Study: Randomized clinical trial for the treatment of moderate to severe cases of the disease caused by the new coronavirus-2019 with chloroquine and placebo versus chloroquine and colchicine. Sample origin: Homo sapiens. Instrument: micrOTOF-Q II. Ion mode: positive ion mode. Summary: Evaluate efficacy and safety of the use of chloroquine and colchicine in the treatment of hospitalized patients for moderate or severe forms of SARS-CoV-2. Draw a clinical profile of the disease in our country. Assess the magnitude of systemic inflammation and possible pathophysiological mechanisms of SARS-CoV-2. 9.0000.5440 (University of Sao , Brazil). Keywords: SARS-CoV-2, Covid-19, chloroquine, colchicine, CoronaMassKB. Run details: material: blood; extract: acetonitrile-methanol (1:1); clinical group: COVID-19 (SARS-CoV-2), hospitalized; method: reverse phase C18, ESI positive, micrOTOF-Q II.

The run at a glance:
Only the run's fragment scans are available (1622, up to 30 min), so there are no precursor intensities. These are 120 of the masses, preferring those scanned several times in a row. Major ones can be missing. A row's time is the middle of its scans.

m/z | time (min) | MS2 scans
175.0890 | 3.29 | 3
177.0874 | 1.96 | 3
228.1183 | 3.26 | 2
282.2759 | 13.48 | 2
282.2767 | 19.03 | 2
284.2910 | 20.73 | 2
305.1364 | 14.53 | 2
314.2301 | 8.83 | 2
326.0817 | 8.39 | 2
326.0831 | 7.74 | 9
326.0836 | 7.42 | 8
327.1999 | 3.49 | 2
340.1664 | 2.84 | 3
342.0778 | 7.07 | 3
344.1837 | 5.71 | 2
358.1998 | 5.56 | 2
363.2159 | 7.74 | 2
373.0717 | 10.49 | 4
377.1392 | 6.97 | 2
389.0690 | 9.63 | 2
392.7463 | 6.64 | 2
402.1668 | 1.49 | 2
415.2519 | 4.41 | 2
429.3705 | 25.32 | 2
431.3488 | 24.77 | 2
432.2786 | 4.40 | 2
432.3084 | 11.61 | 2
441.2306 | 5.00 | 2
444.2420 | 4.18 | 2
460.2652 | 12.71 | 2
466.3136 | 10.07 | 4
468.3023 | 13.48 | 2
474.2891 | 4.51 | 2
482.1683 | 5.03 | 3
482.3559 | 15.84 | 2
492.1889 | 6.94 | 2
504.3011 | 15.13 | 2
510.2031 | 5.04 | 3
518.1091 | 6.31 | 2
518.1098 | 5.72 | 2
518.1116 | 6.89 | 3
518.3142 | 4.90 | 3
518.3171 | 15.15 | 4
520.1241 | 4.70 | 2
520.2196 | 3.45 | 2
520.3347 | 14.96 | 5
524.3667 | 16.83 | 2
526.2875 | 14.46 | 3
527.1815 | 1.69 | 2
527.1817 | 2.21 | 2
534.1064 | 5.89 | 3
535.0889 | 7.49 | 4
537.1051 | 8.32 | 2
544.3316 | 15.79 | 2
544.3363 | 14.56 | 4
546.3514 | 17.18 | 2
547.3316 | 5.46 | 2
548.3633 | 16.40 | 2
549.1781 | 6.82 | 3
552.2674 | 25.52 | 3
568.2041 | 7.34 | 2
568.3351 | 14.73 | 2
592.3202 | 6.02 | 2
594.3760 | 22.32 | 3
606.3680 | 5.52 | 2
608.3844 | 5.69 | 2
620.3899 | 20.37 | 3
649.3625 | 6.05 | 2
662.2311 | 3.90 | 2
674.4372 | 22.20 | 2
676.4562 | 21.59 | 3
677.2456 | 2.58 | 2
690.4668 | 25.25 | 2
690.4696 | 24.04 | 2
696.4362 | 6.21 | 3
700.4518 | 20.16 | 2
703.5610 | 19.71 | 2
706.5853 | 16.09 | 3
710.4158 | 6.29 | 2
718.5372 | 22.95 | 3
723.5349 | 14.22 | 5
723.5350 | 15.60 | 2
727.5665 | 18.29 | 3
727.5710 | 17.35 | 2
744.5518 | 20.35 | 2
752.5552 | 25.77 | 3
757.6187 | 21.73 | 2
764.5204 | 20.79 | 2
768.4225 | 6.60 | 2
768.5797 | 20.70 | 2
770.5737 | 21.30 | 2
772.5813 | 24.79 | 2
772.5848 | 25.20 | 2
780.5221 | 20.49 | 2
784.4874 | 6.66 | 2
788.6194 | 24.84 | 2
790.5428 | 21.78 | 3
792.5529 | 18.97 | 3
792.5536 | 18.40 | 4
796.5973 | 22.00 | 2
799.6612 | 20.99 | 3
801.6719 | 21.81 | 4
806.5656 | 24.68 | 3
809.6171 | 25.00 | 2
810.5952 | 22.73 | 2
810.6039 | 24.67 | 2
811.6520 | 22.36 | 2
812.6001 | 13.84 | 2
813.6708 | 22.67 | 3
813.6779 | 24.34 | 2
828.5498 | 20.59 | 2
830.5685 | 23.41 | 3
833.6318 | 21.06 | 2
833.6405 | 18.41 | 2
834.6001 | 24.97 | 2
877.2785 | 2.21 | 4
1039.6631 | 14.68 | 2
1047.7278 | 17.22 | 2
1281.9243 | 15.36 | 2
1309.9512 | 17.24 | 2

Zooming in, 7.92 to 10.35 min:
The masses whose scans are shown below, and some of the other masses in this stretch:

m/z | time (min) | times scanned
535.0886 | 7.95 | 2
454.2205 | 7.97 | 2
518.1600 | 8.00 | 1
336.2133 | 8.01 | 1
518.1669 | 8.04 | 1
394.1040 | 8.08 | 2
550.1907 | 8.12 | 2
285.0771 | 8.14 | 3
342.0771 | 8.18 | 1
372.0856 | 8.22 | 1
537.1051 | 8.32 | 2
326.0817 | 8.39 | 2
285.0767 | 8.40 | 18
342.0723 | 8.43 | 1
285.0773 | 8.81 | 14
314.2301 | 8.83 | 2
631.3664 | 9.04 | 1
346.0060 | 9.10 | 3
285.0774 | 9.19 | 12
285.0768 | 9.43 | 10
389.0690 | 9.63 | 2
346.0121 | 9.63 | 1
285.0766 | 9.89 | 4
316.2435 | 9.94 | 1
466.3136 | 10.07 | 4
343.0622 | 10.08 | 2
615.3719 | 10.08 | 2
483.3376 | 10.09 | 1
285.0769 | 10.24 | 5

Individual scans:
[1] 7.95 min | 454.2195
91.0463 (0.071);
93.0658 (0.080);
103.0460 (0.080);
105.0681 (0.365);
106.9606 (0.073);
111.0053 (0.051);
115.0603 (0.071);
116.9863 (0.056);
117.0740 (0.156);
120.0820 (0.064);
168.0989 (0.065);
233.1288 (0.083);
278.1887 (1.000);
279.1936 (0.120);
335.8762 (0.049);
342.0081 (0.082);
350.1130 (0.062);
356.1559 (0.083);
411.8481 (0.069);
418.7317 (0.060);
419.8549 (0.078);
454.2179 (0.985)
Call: Ion formula probably C26H32NO6+. Estimated probability 0.54.
Peak assignments: 105.0681 C8H9+; 120.0820 C8H10N+; 278.1887 C20H24N+; 454.2179 C26H32NO6+ (precursor)

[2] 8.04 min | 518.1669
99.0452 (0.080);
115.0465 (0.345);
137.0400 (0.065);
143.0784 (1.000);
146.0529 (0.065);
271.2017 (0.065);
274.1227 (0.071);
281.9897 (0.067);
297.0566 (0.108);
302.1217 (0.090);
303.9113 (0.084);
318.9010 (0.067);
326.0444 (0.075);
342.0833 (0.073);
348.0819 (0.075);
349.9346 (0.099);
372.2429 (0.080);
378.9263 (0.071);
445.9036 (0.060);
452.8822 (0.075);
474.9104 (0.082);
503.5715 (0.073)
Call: Tentatively piperacillin, CCN1CCN(C(=O)NC(C(=O)NC2C(=O)N3C2SC(C)(C)C3C(=O)O)c2ccccc2)C(=O)C1=O or a related isomer (C23H27N5O7S, [M+H]+). Estimated probability 0.56. Class: Carboxylic acids and derivatives.
Peak assignments: 99.0452 C5H7O2+; 137.0400 C8H9S+

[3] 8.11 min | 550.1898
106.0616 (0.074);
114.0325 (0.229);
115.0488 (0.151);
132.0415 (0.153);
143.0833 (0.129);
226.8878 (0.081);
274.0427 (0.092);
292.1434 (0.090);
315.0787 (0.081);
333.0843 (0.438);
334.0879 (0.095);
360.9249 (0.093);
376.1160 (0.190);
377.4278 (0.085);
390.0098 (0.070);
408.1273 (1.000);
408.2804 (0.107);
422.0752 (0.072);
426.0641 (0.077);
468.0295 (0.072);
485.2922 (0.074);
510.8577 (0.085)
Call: By mass alone: 115.0488 C4H7N2O2+. Ranked ion formulas (unconfirmed): C23H34N3NaO9P+, score 0.10.

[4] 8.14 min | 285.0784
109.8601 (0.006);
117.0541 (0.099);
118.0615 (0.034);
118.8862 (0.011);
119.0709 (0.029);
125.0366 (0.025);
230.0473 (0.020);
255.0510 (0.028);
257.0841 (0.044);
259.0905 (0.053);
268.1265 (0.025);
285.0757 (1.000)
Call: Neutral losses: CO to 257.0841. By mass alone: 117.0541 C5H9O3+.

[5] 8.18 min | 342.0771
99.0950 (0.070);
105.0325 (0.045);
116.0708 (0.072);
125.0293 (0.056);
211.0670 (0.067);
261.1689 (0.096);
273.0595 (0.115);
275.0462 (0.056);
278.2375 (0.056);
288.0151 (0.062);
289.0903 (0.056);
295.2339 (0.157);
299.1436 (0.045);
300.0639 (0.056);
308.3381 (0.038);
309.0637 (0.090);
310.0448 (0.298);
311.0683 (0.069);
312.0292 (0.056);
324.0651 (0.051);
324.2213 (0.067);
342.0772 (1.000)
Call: Neutral losses: H2O to 324.0651. By mass alone: 116.0708 C5H10NO2+.

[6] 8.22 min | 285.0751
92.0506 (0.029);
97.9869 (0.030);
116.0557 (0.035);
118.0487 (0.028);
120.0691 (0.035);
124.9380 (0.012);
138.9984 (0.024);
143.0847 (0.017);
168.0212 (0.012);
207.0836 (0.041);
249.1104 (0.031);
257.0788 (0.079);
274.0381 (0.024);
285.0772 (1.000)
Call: Neutral losses: CO to 257.0788. By mass alone: 118.0487 C4H8NO3+.

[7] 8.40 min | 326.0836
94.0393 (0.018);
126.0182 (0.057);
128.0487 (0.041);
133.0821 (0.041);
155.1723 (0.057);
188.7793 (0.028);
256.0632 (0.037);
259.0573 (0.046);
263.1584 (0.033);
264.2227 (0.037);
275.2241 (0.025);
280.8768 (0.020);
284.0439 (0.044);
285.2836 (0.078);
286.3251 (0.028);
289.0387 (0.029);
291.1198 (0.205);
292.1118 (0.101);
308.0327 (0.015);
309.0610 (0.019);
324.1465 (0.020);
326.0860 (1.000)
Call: The ion is C18H14ClFN3+.

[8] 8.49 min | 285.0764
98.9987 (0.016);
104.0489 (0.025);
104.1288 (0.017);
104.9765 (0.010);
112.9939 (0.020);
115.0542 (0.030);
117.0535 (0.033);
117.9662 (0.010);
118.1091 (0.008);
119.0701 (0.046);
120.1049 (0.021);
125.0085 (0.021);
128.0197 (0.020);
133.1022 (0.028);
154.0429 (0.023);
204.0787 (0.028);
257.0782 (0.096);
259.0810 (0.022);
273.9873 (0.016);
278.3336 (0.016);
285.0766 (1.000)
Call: Ion formula probably C16H14ClN2O+.

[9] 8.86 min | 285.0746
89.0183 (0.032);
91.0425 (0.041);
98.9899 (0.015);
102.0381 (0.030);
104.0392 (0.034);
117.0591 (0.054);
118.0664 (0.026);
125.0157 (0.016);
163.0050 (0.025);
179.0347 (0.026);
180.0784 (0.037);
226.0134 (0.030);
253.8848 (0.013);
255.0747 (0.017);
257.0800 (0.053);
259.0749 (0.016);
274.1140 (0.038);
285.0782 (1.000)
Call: Neutral losses: CO to 257.0800.

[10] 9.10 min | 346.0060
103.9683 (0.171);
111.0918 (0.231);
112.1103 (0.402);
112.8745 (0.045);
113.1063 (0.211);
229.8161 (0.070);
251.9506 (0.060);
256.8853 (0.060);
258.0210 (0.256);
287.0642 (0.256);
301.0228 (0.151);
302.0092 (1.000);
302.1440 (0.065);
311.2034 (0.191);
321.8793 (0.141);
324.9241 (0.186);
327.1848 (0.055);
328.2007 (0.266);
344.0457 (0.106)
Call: By mass alone: 113.1063 C6H13N2+, 112.1103 C7H14N+, 111.0918 C6H11N2+.

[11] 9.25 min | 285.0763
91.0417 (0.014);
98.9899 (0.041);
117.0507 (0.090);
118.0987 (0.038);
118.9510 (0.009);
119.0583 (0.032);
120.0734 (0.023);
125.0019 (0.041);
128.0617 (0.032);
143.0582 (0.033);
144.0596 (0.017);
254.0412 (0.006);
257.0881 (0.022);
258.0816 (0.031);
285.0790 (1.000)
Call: Neutral losses: C2H8NO4P to 144.0596.

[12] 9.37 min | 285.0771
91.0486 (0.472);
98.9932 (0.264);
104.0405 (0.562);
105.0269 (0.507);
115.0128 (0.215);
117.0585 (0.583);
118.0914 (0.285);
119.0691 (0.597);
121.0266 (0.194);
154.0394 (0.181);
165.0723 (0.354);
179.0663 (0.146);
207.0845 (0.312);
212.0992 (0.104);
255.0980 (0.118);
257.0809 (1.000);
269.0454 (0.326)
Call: Neutral losses: CO to 257.0809. By mass alone: 119.0691 C5H11O3+.

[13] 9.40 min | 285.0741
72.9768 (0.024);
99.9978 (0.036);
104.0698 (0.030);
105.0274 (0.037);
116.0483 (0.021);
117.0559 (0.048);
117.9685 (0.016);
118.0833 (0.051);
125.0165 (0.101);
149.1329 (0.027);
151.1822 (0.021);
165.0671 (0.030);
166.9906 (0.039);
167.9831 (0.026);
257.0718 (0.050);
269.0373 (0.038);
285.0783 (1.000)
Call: By mass alone: 104.0698 C4H10NO2+.

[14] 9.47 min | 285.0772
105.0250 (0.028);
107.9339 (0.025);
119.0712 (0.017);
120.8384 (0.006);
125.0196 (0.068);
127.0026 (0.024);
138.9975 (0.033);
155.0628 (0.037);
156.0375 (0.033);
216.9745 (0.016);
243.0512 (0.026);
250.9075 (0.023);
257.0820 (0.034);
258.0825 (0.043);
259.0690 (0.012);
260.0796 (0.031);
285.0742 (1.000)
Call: Neutral losses: CO to 257.0820. By mass alone: 127.0026 C5H3O4+.

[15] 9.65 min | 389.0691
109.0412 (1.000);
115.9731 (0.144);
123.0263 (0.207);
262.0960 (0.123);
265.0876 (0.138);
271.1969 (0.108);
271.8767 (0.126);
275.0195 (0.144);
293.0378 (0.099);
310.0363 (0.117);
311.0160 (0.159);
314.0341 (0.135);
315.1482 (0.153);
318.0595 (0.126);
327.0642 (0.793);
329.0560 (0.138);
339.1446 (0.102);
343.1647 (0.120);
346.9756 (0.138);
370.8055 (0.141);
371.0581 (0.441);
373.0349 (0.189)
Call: Neutral losses: H2O to 371.0581. Ranked ion formulas (unconfirmed): C18H12F3N4OS+, score 0.46.

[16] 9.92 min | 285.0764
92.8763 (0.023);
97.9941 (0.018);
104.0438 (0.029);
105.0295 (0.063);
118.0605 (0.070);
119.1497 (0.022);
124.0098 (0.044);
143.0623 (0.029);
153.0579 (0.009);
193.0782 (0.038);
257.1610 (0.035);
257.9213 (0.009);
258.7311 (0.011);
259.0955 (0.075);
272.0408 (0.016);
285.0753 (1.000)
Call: Ion formula probably C16H14ClN2O+. This scan alone may not settle the call.

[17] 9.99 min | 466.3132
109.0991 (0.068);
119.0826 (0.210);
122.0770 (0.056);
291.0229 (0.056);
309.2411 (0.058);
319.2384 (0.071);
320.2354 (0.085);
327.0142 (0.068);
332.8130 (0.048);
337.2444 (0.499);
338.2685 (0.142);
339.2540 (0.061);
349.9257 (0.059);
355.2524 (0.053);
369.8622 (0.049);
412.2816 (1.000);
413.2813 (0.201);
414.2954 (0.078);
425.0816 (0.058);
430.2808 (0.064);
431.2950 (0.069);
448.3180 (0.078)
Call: Tentatively glycocholic acid, CC(CCC(=O)NCC(=O)O)C1CCC2C3C(O)CC4CC(O)CCC4(C)C3CC(O)C12C or a related isomer (C26H43NO6, [M+H]+). Estimated probability 0.57. Class: Steroids and steroid derivatives.
Peak assignments: 309.2411 C19H33O3+; 319.2384 C24H31+; 320.2354 C23H30N+; 338.2685 C20H36NO3+; 339.2540 C20H35O4+; 412.2816 C26H38NO3+ (3 H2O lost)

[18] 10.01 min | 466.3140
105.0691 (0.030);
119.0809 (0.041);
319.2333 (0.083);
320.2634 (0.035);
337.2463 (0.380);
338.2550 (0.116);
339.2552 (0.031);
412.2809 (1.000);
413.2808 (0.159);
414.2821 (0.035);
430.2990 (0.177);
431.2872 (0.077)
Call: Tentatively glycocholic acid, CC(CCC(=O)NCC(=O)O)C1CCC2C3C(O)CC4CC(O)CCC4(C)C3CC(O)C12C (C26H43NO6, [M+H]+). Estimated probability 0.56. Class: Steroids and steroid derivatives.
Chance of each structure for C26H43NO6 [M+H]+: glycocholic acid, CC(CCC(=O)NCC(=O)O)C1CCC2C3C(O)CC4CC(O)CCC4(C)C3CC(O)C12C (0.56); CC(CCC(=O)NCC(=O)O)C1CCC2C3(O)CCC4CC(O)CCC4(C)C3CC(O)C12C (0.12); other (0.32)
Peak assignments: 338.2550 C16H36NO6+; 412.2809 C26H38NO3+ (3 H2O lost)

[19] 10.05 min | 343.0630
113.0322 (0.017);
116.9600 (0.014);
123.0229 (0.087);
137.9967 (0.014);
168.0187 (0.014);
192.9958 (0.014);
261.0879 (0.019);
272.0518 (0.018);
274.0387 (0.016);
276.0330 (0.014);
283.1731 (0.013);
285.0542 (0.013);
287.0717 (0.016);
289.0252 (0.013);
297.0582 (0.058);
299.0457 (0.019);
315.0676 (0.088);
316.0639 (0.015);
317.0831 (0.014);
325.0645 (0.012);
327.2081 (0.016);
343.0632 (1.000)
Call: Neutral losses: CO to 315.0676, CH2O2 to 297.0582.

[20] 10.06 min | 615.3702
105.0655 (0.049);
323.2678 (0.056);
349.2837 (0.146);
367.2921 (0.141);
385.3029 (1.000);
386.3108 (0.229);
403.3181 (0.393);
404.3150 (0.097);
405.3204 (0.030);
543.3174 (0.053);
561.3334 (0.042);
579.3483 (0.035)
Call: The ion is C32H55O11+. This scan alone may not settle the call.

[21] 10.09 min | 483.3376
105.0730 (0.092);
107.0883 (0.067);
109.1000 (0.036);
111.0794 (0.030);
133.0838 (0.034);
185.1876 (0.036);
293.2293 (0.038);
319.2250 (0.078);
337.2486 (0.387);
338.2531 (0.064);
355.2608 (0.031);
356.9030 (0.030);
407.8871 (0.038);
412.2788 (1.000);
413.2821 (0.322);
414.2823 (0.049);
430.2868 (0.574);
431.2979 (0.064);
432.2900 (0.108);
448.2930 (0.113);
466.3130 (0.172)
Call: Comes out with scan 17, and the two masses fit one molecule, C26H43NO6, as [M+H]+ there and [M+NH4]+ here. glycocholic acid, CC(CCC(=O)NCC(=O)O)C1CCC2C3C(O)CC4CC(O)CCC4(C)C3CC(O)C12C or a close isomer (C26H43NO6, [M+NH4]+). Estimated probability 0.95. Class: Steroids and steroid derivatives.
Chance of each structure for C26H43NO6 [M+NH4]+: glycocholic acid, CC(CCC(=O)NCC(=O)O)C1CCC2C3C(O)CC4CC(O)CCC4(C)C3CC(O)C12C (0.34); CC(CCC(=O)NCC(=O)O)C1CCC2C3(O)CCC4CC(O)CCC4(C)C3CC(O)C12C (0.15); glycohyocholic acid, CC(CCC(=O)NCC(=O)O)C1CCC2C3C(O)C(O)C4CC(O)CCC4(C)C3CCC12C (0.13); CC(CCC(=O)NCC(=O)O)C1CCC2C3CC(O)C4CC(O)CCC4(C)C3CC(O)C12C (0.12); other (0.26)
Peak assignments: 466.3130 C26H44NO6+ (NH3 lost)

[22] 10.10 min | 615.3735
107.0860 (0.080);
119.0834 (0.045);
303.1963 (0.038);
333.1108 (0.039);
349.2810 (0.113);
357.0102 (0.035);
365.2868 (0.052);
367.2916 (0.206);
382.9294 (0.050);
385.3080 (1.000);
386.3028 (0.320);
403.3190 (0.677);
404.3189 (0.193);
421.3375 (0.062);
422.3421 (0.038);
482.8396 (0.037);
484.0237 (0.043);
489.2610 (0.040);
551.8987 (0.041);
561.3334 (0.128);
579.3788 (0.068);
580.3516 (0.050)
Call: Likely formula C32H54O11 ([M+H]+, ion C32H55O11+). Estimated probability 0.87. Class: Steroids and steroid derivatives. This scan alone may not settle the call.
Peak assignments: 107.0860 C8H11+; 365.2868 C19H41O6+; 385.3080 C26H41O2+; 403.3190 C26H43O3+

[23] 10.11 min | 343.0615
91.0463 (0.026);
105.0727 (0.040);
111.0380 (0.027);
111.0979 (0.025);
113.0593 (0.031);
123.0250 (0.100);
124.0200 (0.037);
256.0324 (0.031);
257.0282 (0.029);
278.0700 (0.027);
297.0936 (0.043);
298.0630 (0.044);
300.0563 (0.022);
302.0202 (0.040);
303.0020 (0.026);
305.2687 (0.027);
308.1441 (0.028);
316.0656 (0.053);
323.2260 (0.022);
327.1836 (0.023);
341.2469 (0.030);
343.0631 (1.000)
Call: Neutral losses: HNCO to 300.0563.

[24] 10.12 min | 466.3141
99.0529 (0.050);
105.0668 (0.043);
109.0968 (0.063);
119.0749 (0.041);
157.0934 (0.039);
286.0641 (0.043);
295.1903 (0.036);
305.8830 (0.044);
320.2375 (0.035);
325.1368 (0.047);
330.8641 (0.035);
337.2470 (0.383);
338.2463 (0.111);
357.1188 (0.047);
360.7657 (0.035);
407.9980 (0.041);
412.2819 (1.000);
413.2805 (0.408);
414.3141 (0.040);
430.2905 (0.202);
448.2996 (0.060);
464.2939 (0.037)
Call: Elutes with scan 21, and the two masses fit one molecule, C26H43NO6, as [M+NH4]+ there and [M+H]+ here. That would make the ion C26H44NO6+.
Chance of each structure for C26H43NO6 [M+H]+: glycocholic acid, CC(CCC(=O)NCC(=O)O)C1CCC2C3C(O)CC4CC(O)CCC4(C)C3CC(O)C12C (0.07); glycohyocholic acid, CC(CCC(=O)NCC(=O)O)C1CCC2C3C(O)C(O)C4CC(O)CCC4(C)C3CCC12C (0.06); CC(CCC(=O)NCC(=O)O)C1CCC2C3(O)CCC4CC(O)CCC4(C)C3CC(O)C12C (0.05); other (0.82)
Peak assignments: 338.2463 C23H32NO+; 412.2819 C26H38NO3+ (3 H2O lost); 430.2905 C26H40NO4+ (2 H2O lost); 448.2996 C26H42NO5+ (H2O lost)

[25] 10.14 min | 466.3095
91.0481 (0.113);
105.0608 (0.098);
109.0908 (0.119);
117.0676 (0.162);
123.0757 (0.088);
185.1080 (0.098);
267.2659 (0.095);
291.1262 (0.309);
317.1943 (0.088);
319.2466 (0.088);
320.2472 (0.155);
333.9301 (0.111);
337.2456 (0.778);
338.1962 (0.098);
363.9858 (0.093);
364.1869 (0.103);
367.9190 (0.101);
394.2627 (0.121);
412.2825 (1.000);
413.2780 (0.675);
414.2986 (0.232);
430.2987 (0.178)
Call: Comes out with scan 21, and together they fit one molecule, C26H43NO6, as [M+NH4]+ there and [M+H]+ here. The ion is then C26H44NO6+.
Chance of each structure for C26H43NO6 [M+H]+: glycocholic acid, CC(CCC(=O)NCC(=O)O)C1CCC2C3C(O)CC4CC(O)CCC4(C)C3CC(O)C12C (0.06); glycohyocholic acid, CC(CCC(=O)NCC(=O)O)C1CCC2C3C(O)C(O)C4CC(O)CCC4(C)C3CCC12C (0.05); CC(CCC(=O)NCC(=O)O)C1CCC2C3(O)CCC4CC(O)CCC4(C)C3CC(O)C12C (0.05); other (0.84)
Peak assignments: 267.2659 C18H35O+; 317.1943 C16H29O6+; 319.2466 C17H35O5+; 338.1962 C18H28NO5+; 412.2825 C26H38NO3+ (3 H2O lost)

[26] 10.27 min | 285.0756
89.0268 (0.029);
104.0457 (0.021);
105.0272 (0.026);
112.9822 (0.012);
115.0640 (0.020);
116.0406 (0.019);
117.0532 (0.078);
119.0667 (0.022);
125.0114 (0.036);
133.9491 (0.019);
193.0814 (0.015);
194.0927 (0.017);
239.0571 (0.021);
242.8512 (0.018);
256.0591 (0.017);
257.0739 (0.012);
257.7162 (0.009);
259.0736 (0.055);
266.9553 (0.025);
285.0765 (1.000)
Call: By mass alone: 117.0532 C5H9O3+.

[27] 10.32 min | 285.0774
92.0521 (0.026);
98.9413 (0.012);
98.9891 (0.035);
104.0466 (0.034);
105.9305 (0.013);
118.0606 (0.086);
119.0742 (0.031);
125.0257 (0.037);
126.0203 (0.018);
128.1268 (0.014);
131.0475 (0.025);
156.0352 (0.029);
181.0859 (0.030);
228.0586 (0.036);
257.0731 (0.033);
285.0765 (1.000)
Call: Ion formula probably C16H14ClN2O+. This scan alone may not settle the call.

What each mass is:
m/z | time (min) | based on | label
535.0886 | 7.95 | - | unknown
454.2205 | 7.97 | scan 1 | tentatively C26H32NO6+
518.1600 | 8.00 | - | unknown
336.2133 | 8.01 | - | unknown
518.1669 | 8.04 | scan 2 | tentatively piperacillin or an isomer, C23H27N5O7S [M+H]+
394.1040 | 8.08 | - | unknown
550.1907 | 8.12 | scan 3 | unknown
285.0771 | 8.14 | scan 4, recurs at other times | unknown (perhaps background, or a peak's tail)
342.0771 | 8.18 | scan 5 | unknown
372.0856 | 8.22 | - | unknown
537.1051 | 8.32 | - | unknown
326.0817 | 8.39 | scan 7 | probably C18H14ClFN3+
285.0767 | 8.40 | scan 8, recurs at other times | tentatively C16H14ClN2O+ (perhaps background, or a peak's tail)
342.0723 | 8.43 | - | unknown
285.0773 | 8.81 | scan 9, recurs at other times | unknown (perhaps background, or a peak's tail)
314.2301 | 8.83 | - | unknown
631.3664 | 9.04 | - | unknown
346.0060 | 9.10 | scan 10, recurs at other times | unknown (perhaps background, or a peak's tail)
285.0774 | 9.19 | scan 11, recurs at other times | unknown (perhaps background, or a peak's tail)
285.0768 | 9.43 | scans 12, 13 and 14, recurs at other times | unknown (perhaps background, or a peak's tail)
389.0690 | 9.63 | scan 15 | unknown
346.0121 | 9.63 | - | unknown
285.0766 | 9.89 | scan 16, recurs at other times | tentatively C16H14ClN2O+ (perhaps background, or a peak's tail)
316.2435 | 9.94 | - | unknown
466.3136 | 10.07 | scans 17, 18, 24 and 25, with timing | probably [M+H]+ of the molecule that gives 483.3376 (glycocholic acid or an isomer)
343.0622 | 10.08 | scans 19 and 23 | unknown
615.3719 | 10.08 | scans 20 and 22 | probably C32H54O11 [M+H]+
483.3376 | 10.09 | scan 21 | glycocholic acid or an isomer, C26H43NO6 [M+NH4]+
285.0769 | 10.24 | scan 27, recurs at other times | tentatively C16H14ClN2O+ (perhaps background, or a peak's tail)

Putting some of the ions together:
- At 10.09 min, 2 masses probably come from one molecule, glycocholic acid or an isomer (C26H43NO6): 483.3376 [M+NH4]+ and 466.3136 [M+H]+.